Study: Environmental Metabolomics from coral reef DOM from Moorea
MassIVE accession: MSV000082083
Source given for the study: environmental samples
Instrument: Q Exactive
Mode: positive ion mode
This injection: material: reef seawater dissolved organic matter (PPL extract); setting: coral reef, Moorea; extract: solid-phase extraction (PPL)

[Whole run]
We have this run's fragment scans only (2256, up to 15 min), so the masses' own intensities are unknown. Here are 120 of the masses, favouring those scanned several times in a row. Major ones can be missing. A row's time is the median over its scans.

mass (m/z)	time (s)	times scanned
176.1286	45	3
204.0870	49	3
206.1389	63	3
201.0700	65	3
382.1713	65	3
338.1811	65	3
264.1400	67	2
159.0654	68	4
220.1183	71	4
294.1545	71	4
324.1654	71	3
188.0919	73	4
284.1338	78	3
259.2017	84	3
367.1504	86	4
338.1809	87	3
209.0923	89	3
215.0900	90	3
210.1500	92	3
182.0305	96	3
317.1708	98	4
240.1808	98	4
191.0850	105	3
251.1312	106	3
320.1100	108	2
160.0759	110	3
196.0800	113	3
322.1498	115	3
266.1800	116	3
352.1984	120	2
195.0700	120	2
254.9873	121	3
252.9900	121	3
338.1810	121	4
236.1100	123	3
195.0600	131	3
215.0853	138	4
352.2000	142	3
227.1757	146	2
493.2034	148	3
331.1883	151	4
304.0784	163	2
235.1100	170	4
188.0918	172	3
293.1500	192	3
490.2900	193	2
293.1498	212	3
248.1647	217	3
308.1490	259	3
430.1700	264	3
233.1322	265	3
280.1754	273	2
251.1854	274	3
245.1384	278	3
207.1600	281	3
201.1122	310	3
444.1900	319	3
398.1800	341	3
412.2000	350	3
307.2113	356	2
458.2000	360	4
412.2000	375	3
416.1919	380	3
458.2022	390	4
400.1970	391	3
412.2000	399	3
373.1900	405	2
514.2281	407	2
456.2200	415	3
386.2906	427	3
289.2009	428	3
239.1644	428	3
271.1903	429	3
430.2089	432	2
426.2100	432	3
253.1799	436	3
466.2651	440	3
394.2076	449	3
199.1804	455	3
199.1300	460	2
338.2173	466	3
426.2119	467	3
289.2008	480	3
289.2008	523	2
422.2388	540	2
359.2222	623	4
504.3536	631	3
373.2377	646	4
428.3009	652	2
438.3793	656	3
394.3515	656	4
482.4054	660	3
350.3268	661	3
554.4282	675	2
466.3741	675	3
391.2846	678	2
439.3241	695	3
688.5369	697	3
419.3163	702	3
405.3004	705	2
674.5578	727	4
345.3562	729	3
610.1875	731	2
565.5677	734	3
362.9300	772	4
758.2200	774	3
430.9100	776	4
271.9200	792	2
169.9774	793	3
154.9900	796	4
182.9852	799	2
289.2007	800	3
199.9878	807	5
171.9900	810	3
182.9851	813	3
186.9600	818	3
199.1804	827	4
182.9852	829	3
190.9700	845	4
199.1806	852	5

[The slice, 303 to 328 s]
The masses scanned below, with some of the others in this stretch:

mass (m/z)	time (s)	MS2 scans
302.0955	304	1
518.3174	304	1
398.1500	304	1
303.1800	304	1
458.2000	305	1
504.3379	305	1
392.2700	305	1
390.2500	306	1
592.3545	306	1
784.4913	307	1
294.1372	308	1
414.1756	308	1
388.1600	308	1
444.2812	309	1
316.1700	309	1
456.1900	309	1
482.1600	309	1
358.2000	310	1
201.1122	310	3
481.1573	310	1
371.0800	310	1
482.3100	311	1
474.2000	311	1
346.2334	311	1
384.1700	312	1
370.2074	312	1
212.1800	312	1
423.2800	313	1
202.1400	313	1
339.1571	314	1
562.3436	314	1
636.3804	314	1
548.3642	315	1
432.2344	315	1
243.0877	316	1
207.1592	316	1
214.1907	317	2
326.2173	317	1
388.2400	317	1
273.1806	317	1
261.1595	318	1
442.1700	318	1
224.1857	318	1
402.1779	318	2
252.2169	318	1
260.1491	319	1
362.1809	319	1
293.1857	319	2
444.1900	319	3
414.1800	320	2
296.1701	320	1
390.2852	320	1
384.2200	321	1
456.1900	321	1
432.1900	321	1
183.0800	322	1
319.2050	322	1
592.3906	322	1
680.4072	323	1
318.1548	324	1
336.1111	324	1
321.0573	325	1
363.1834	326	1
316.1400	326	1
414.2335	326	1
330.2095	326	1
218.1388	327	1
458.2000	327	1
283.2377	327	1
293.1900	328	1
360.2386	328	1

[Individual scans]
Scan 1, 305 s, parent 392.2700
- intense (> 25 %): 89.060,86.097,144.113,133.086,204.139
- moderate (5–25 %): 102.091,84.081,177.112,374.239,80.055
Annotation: By mass alone: 144.113 C6H14N3O+, 133.086 C6H13O3+, 102.091 C5H12NO+, 89.060 C4H9O2+, 86.097 C5H12N+.

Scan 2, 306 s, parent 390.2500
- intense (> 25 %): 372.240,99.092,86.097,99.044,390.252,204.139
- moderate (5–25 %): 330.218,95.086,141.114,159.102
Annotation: Ion C20H32N5O3+, likely [M+H]+ of C20H31N5O3; structure open. Class: Carboxylic acids and derivatives.
Possible structures for C20H31N5O3 [M+H]+ (probability): Bacithrocin A 1, CC(C)CC(=O)NC(Cc1ccccc1)C(=O)NC(C=O)CCCNC(=N)N (0.20); CC(C)CC(NC(=O)Cc1ccccc1)C(=O)NC(C=O)CCCN=C(N)N (0.13); something else (0.67)

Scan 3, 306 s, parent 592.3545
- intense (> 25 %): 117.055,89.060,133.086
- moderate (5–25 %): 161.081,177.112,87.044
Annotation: Likely COC(=O)COCCOCCOCCOCCOCCOCCOCCOCCOCCOCCOCCO (C25H50O14, [M+NH4]+). Class: Carboxylic acids and derivatives.
Possible structures for C25H50O14 [M+NH4]+ (probability): COC(=O)COCCOCCOCCOCCOCCOCCOCCOCCOCCOCCOCCO (0.74); something else (0.26)

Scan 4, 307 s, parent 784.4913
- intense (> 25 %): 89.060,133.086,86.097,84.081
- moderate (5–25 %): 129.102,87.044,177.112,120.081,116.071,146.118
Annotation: Fragments: 177.112 C8H17O4+, 133.086 C6H13O3+, 89.060 C4H9O2+, 87.044 C4H7O2+. Ion formula probably C34H74NO18+. Class: Organooxygen compounds.

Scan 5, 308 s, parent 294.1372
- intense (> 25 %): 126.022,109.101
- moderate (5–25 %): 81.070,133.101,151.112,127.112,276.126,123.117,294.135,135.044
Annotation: A weak lead: FA 10:1;O amide of taurine, C12H23NO5S, [M+H]+.

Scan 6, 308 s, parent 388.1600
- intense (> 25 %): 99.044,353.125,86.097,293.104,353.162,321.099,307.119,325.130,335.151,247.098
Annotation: The ion is C17H26NO9+. A better scan would help confirm this.

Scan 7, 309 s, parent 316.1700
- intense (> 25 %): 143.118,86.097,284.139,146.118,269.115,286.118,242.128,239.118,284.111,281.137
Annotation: By mass alone: 146.118 C7H16NO2+, 143.118 C7H15N2O+, 86.097 C5H12N+.

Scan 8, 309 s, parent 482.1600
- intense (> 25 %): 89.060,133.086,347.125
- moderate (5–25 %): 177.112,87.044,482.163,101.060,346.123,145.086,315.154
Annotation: By mass alone: 145.086 C7H13O3+, 133.086 C6H13O3+, 101.060 C5H9O2+, 89.060 C4H9O2+, 87.044 C4H7O2+. Ranked ion formulas (unconfirmed): C21H28N3O8S+, score 0.31.

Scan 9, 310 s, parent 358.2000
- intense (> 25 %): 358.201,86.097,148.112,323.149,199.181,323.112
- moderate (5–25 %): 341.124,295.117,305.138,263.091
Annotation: By mass alone: 148.112 C10H14N+, 86.097 C5H12N+.

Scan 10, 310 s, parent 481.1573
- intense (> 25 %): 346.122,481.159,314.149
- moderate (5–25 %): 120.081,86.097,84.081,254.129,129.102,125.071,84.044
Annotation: By mass alone: 129.102 C6H13N2O+, 125.071 C6H9N2O+, 120.081 C8H10N+, 86.097 C5H12N+, 84.081 C5H10N+. Ranked ion formulas (unconfirmed): C21H29N4O5S2+, score 0.09.

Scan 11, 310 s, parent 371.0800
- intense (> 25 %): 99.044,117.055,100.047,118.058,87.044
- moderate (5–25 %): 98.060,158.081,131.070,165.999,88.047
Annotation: By mass alone: 158.081 C7H12NO3+, 117.055 C5H9O3+, 99.044 C5H7O2+, 98.060 C5H8NO+, 87.044 C4H7O2+.

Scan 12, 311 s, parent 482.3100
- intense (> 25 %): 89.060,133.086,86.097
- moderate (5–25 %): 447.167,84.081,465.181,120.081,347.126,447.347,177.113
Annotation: By mass alone: 133.086 C6H13O3+, 120.081 C8H10N+, 89.060 C4H9O2+, 86.097 C5H12N+, 84.081 C5H10N+.

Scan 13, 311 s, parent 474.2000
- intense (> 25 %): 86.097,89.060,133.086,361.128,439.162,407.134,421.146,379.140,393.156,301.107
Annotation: Likely metal adduct ion.

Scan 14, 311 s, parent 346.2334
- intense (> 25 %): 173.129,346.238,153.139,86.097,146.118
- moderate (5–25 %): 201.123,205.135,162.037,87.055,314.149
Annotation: By mass alone: 173.129 C8H17N2O2+, 153.139 C9H17N2+, 146.118 C7H16NO2+, 87.055 C3H7N2O+, 86.097 C5H12N+. Ranked ion formulas (unconfirmed): C16H32N3O5+, score 0.36.

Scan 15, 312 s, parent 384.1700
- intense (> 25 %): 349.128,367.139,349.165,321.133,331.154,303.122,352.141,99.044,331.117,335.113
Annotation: Likely metal adduct ion.

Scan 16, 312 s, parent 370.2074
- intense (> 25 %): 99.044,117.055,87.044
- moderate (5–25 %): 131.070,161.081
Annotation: Tentatively COC(=O)CCOCCOCCOCCOCCOCCC(=O)O or a related isomer (C15H28O9, [M+NH4]+). Class: Carboxylic acids and derivatives.
Possible structures for C15H28O9 [M+NH4]+ (probability): COC(=O)CCOCCOCCOCCOCCOCCC(=O)O (0.36); COC(=O)CCOCCOCCOCCOCCOCC(=O)OC (0.16); something else (0.48)

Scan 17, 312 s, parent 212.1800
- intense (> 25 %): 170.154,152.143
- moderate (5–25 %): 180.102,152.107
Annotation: No confident match or formula.

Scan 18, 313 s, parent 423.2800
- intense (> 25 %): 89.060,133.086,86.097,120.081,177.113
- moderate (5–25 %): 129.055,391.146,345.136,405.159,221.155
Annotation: By mass alone: 133.086 C6H13O3+, 129.055 C6H9O3+, 120.081 C8H10N+, 89.060 C4H9O2+, 86.097 C5H12N+.

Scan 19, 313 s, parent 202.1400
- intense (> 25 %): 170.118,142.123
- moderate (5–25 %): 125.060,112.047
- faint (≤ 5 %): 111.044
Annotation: Not annotated.

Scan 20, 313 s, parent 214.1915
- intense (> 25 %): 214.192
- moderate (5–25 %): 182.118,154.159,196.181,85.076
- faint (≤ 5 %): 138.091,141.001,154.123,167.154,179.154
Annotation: Mass differences fit H2O to 196.181, H2O + NH3 to 179.154. Ion C11H24N3O+, likely [M+H]+ of C11H23N3O; structure open. A better scan would help confirm this.

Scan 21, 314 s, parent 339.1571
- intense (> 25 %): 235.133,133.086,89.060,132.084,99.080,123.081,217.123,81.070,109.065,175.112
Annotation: By mass alone: 133.086 C6H13O3+, 123.081 C8H11O+, 99.080 C6H11O+, 89.060 C4H9O2+, 81.070 C6H9+.

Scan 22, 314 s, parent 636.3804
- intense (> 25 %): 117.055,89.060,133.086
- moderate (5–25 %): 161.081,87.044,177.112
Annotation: Likely COC(=O)COCCOCCOCCOCCOCCOCCOCCOCCOCCOCCOCCOCCO (C27H54O15, [M+NH4]+). Class: Carboxylic acids and derivatives.
Possible structures for C27H54O15 [M+NH4]+ (probability): COC(=O)COCCOCCOCCOCCOCCOCCOCCOCCOCCOCCOCCOCCO (0.73); O=C(O)CCOCCOCCOCCOCCOCCOCCOCCOCCOCCOCCOCCOCCO (0.06); something else (0.21)

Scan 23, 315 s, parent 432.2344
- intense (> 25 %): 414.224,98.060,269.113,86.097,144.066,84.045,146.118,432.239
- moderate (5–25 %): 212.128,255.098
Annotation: Mass differences fit H2O to 414.224. Assigned product ions: 414.224 C19H32N3O7+, 269.113 C12H17N2O5+, 98.060 C5H8NO+. Ion formula probably C19H34N3O8+.

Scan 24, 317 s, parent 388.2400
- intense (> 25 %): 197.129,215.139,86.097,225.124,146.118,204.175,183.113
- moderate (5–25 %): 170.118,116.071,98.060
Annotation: By mass alone: 170.118 C9H16NO2+, 146.118 C7H16NO2+, 116.071 C5H10NO2+, 98.060 C5H8NO+, 86.097 C5H12N+.

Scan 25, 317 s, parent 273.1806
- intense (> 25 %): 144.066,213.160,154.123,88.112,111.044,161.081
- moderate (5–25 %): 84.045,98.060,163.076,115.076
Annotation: Mass differences fit C2H4O2 to 213.160. Assigned ions: 213.160 C11H21N2O2+, 161.081 C7H13O4+, 154.123 C9H16NO+, 144.066 C6H10NO3+, 111.044 C6H7O2+, 88.112 C5H14N+. Ion formula probably C13H25N2O4+.

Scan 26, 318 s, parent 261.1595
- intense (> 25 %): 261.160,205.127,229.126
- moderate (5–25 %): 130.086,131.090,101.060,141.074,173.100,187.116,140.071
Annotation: By mass alone: 140.071 C7H10NO2+, 130.086 C6H12NO2+, 101.060 C5H9O2+.

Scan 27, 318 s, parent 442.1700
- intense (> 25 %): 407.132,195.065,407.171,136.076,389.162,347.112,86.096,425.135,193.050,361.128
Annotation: Assigned product ions: 407.132 C20H23O9+, 195.065 C10H11O4+. The ion is C20H28NO10+.

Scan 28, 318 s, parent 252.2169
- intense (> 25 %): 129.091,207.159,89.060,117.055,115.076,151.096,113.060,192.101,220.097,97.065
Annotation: Mass differences fit C2H7N to 207.159. Ion C12H30NO4+, likely [M+NH4]+ of C12H26O4; structure open. Class: Organooxygen compounds. A better scan would help confirm this.

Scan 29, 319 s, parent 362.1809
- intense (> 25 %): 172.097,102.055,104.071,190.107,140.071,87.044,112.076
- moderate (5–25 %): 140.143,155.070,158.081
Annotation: The ion is C16H28NO8+.

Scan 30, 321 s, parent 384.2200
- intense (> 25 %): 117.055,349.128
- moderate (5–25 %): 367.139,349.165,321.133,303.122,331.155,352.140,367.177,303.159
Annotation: Reads as calcium adduct ion (CaC16H39NO4Cl+).

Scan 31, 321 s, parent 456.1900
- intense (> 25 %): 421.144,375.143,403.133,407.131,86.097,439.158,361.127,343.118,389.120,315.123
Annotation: By mass alone: 86.097 C5H12N+.

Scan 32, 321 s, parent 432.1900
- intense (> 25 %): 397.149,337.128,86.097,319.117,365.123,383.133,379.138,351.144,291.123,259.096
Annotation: By mass alone: 86.097 C5H12N+.

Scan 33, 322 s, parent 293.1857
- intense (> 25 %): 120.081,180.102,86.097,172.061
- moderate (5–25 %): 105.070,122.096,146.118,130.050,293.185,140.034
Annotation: Tentatively COC(=O)C(Cc1ccccc1)NC(=O)C(N)CC(C)C or a related isomer (C16H24N2O3, [M+H]+). Class: Carboxylic acids and derivatives.
Possible structures for C16H24N2O3 [M+H]+ (probability): COC(=O)C(Cc1ccccc1)NC(=O)C(N)CC(C)C (0.39); something else (0.61)

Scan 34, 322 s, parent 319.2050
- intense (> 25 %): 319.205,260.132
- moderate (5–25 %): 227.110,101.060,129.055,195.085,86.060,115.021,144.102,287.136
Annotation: Mass differences fit C3H9N to 260.132. By mass alone: 144.102 C7H14NO2+, 129.055 C6H9O3+, 101.060 C5H9O2+, 86.060 C4H8NO+.

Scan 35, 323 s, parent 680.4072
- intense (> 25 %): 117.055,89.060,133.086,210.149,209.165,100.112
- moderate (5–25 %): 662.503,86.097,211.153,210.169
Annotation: Ion formula probably C29H62NO16+.

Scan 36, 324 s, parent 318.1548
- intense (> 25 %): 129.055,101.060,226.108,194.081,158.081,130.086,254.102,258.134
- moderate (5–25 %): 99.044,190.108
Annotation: Fragment formulas: 226.108 C11H16NO4+, 158.081 C7H12NO3+, 129.055 C6H9O3+, 101.060 C5H9O2+. The ion is C14H24NO7+. Class: Carboxylic acids and derivatives.

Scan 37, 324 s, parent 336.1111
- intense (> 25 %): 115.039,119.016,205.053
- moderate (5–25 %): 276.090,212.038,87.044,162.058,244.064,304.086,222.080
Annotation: Assigned ions: 276.090 C11H18NO5S+, 205.053 C8H13O4S+, 162.058 C6H12NO2S+, 119.016 C4H7O2S+, 115.039 C5H7O3+, 87.044 C4H7O2+. Ion C13H22NO7S+, likely [M+H]+ of C13H21NO7S; structure open. Class: Carboxylic acids and derivatives.
Possible structures for C13H21NO7S [M+H]+ (probability): COC(=O)CCSCC(NC(=O)CCC(=O)OC)C(=O)OC (in silico) (0.17); something else (0.83)

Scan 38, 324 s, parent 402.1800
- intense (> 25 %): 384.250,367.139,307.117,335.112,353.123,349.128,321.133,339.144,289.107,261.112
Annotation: Likely metal adduct ion.

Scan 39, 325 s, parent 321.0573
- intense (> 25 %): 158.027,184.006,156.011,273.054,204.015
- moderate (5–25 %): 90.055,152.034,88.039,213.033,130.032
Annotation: Mass differences fit CH4S to 273.054. Fragments: 184.006 C7H6NO3S+, 158.027 C6H8NO2S+, 156.011 C6H6NO2S+. Ion C11H17N2O5S2+, likely [M+H]+ of C11H16N2O5S2; structure open.

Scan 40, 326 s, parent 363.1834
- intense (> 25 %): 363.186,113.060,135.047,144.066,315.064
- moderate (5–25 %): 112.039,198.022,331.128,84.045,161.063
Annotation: By mass alone: 144.066 C6H10NO3+, 113.060 C6H9O2+, 112.039 C5H6NO2+, 84.045 C4H6NO+.

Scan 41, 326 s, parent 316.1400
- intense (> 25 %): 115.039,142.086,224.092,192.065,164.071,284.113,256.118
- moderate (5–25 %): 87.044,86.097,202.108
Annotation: Mass differences fit CH4O to 284.113, C2H4O2 to 256.118. Assigned ions: 224.092 C11H14NO4+, 164.071 C9H10NO2+, 142.086 C7H12NO2+, 115.039 C5H7O3+. Ion formula probably C14H22NO7+.

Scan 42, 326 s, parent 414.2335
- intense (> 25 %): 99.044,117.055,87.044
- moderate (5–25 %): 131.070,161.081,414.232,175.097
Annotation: Assigned ions: 117.055 C5H9O3+, 99.044 C5H7O2+, 87.044 C4H7O2+. Ion C17H36NO10+, likely [M+NH4]+ of C17H32O10; structure open. Class: Carboxylic acids and derivatives.
Possible structures for C17H32O10 [M+NH4]+ (probability): COC(=O)CCOCCOCCOCCOCCOCCOCCC(=O)O (0.22); COC(=O)CCOCCOCCOCCOCCOCCOCC(=O)OC (0.10); something else (0.68)

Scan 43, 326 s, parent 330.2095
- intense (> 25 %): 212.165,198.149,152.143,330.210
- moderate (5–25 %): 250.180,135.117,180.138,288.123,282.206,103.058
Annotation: Fragments: 212.165 C12H22NO2+, 198.149 C11H20NO2+. Ion C17H32NO3S+, likely [M+H]+ of C17H31NO3S; structure open.

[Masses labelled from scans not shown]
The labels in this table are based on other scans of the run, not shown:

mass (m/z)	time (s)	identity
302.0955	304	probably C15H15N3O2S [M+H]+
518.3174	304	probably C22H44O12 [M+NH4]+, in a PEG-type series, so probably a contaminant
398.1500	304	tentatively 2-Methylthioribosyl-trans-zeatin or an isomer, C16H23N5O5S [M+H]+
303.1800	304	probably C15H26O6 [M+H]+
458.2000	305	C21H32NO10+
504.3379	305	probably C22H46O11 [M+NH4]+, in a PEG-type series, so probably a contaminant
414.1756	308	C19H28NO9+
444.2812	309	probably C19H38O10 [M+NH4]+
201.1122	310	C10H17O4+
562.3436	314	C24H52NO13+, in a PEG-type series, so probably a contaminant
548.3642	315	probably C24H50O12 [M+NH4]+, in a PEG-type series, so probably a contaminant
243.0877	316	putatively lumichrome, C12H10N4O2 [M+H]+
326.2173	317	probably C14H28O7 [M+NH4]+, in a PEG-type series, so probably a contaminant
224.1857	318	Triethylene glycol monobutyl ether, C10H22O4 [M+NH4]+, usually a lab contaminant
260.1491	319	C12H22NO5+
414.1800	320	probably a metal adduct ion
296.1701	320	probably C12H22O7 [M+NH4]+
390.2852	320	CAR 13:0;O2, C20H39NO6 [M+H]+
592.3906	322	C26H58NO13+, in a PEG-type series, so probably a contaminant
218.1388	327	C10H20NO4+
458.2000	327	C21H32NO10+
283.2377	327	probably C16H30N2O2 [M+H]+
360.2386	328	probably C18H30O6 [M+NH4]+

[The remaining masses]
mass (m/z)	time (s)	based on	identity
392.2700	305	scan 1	no label
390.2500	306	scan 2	probably C20H31N5O3 [M+H]+
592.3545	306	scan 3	likely COC(=O)COCCOCCOCCOCCOCCOCCOCCOCCOCCOCCOCCO, C25H50O14 [M+NH4]+, usually a lab contaminant
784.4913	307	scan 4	tentatively C34H74NO18+, in a PEG-type series, so probably a contaminant
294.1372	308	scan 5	tentatively FA 10:1;O amide of taurine, C12H23NO5S [M+H]+
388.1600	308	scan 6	probably C17H26NO9+
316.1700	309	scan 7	no label
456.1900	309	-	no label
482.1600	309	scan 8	no label
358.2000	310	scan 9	no label
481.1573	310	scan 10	no label
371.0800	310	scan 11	no label
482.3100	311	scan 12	no label
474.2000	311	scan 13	probably a metal adduct ion
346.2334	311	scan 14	no label
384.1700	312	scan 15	probably a metal adduct ion
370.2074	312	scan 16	tentatively COC(=O)CCOCCOCCOCCOCCOCCC(=O)O or an isomer, C15H28O9 [M+NH4]+, usually a lab contaminant
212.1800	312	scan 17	no label
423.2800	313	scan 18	no label
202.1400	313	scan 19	no label
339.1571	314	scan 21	no label
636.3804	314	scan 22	likely COC(=O)COCCOCCOCCOCCOCCOCCOCCOCCOCCOCCOCCOCCO, C27H54O15 [M+NH4]+, usually a lab contaminant
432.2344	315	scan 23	tentatively C19H34N3O8+
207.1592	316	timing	probably [M+H]+ of the molecule that gives 224.1857 (Triethylene glycol monobutyl ether), usually a lab contaminant
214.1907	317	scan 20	probably C11H23N3O [M+H]+
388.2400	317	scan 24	no label
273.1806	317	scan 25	tentatively C13H25N2O4+
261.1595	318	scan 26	no label
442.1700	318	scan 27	C20H28NO10+
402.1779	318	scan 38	probably a metal adduct ion
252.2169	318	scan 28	probably C12H26O4 [M+NH4]+
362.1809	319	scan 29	C16H28NO8+
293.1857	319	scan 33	tentatively COC(=O)C(Cc1ccccc1)NC(=O)C(N)CC(C)C or an isomer, C16H24N2O3 [M+H]+
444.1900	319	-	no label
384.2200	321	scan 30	probably a calcium adduct ion
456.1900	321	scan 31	no label
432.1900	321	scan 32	no label
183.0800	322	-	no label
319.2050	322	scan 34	no label
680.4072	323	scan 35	tentatively C29H62NO16+, in a PEG-type series, so probably a contaminant
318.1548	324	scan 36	C14H24NO7+
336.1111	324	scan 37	probably C13H21NO7S [M+H]+
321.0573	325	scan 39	probably C11H16N2O5S2 [M+H]+
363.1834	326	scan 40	no label
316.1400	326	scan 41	tentatively C14H22NO7+
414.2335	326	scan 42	probably C17H32O10 [M+NH4]+, in a PEG-type series, so probably a contaminant
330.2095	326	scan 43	probably C17H31NO3S [M+H]+
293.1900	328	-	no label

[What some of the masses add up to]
- At 318 s, 2 masses probably come from one molecule, Triethylene glycol monobutyl ether (C10H22O4), usually a lab contaminant: 224.1857 [M+NH4]+ and 207.1592 [M+H]+.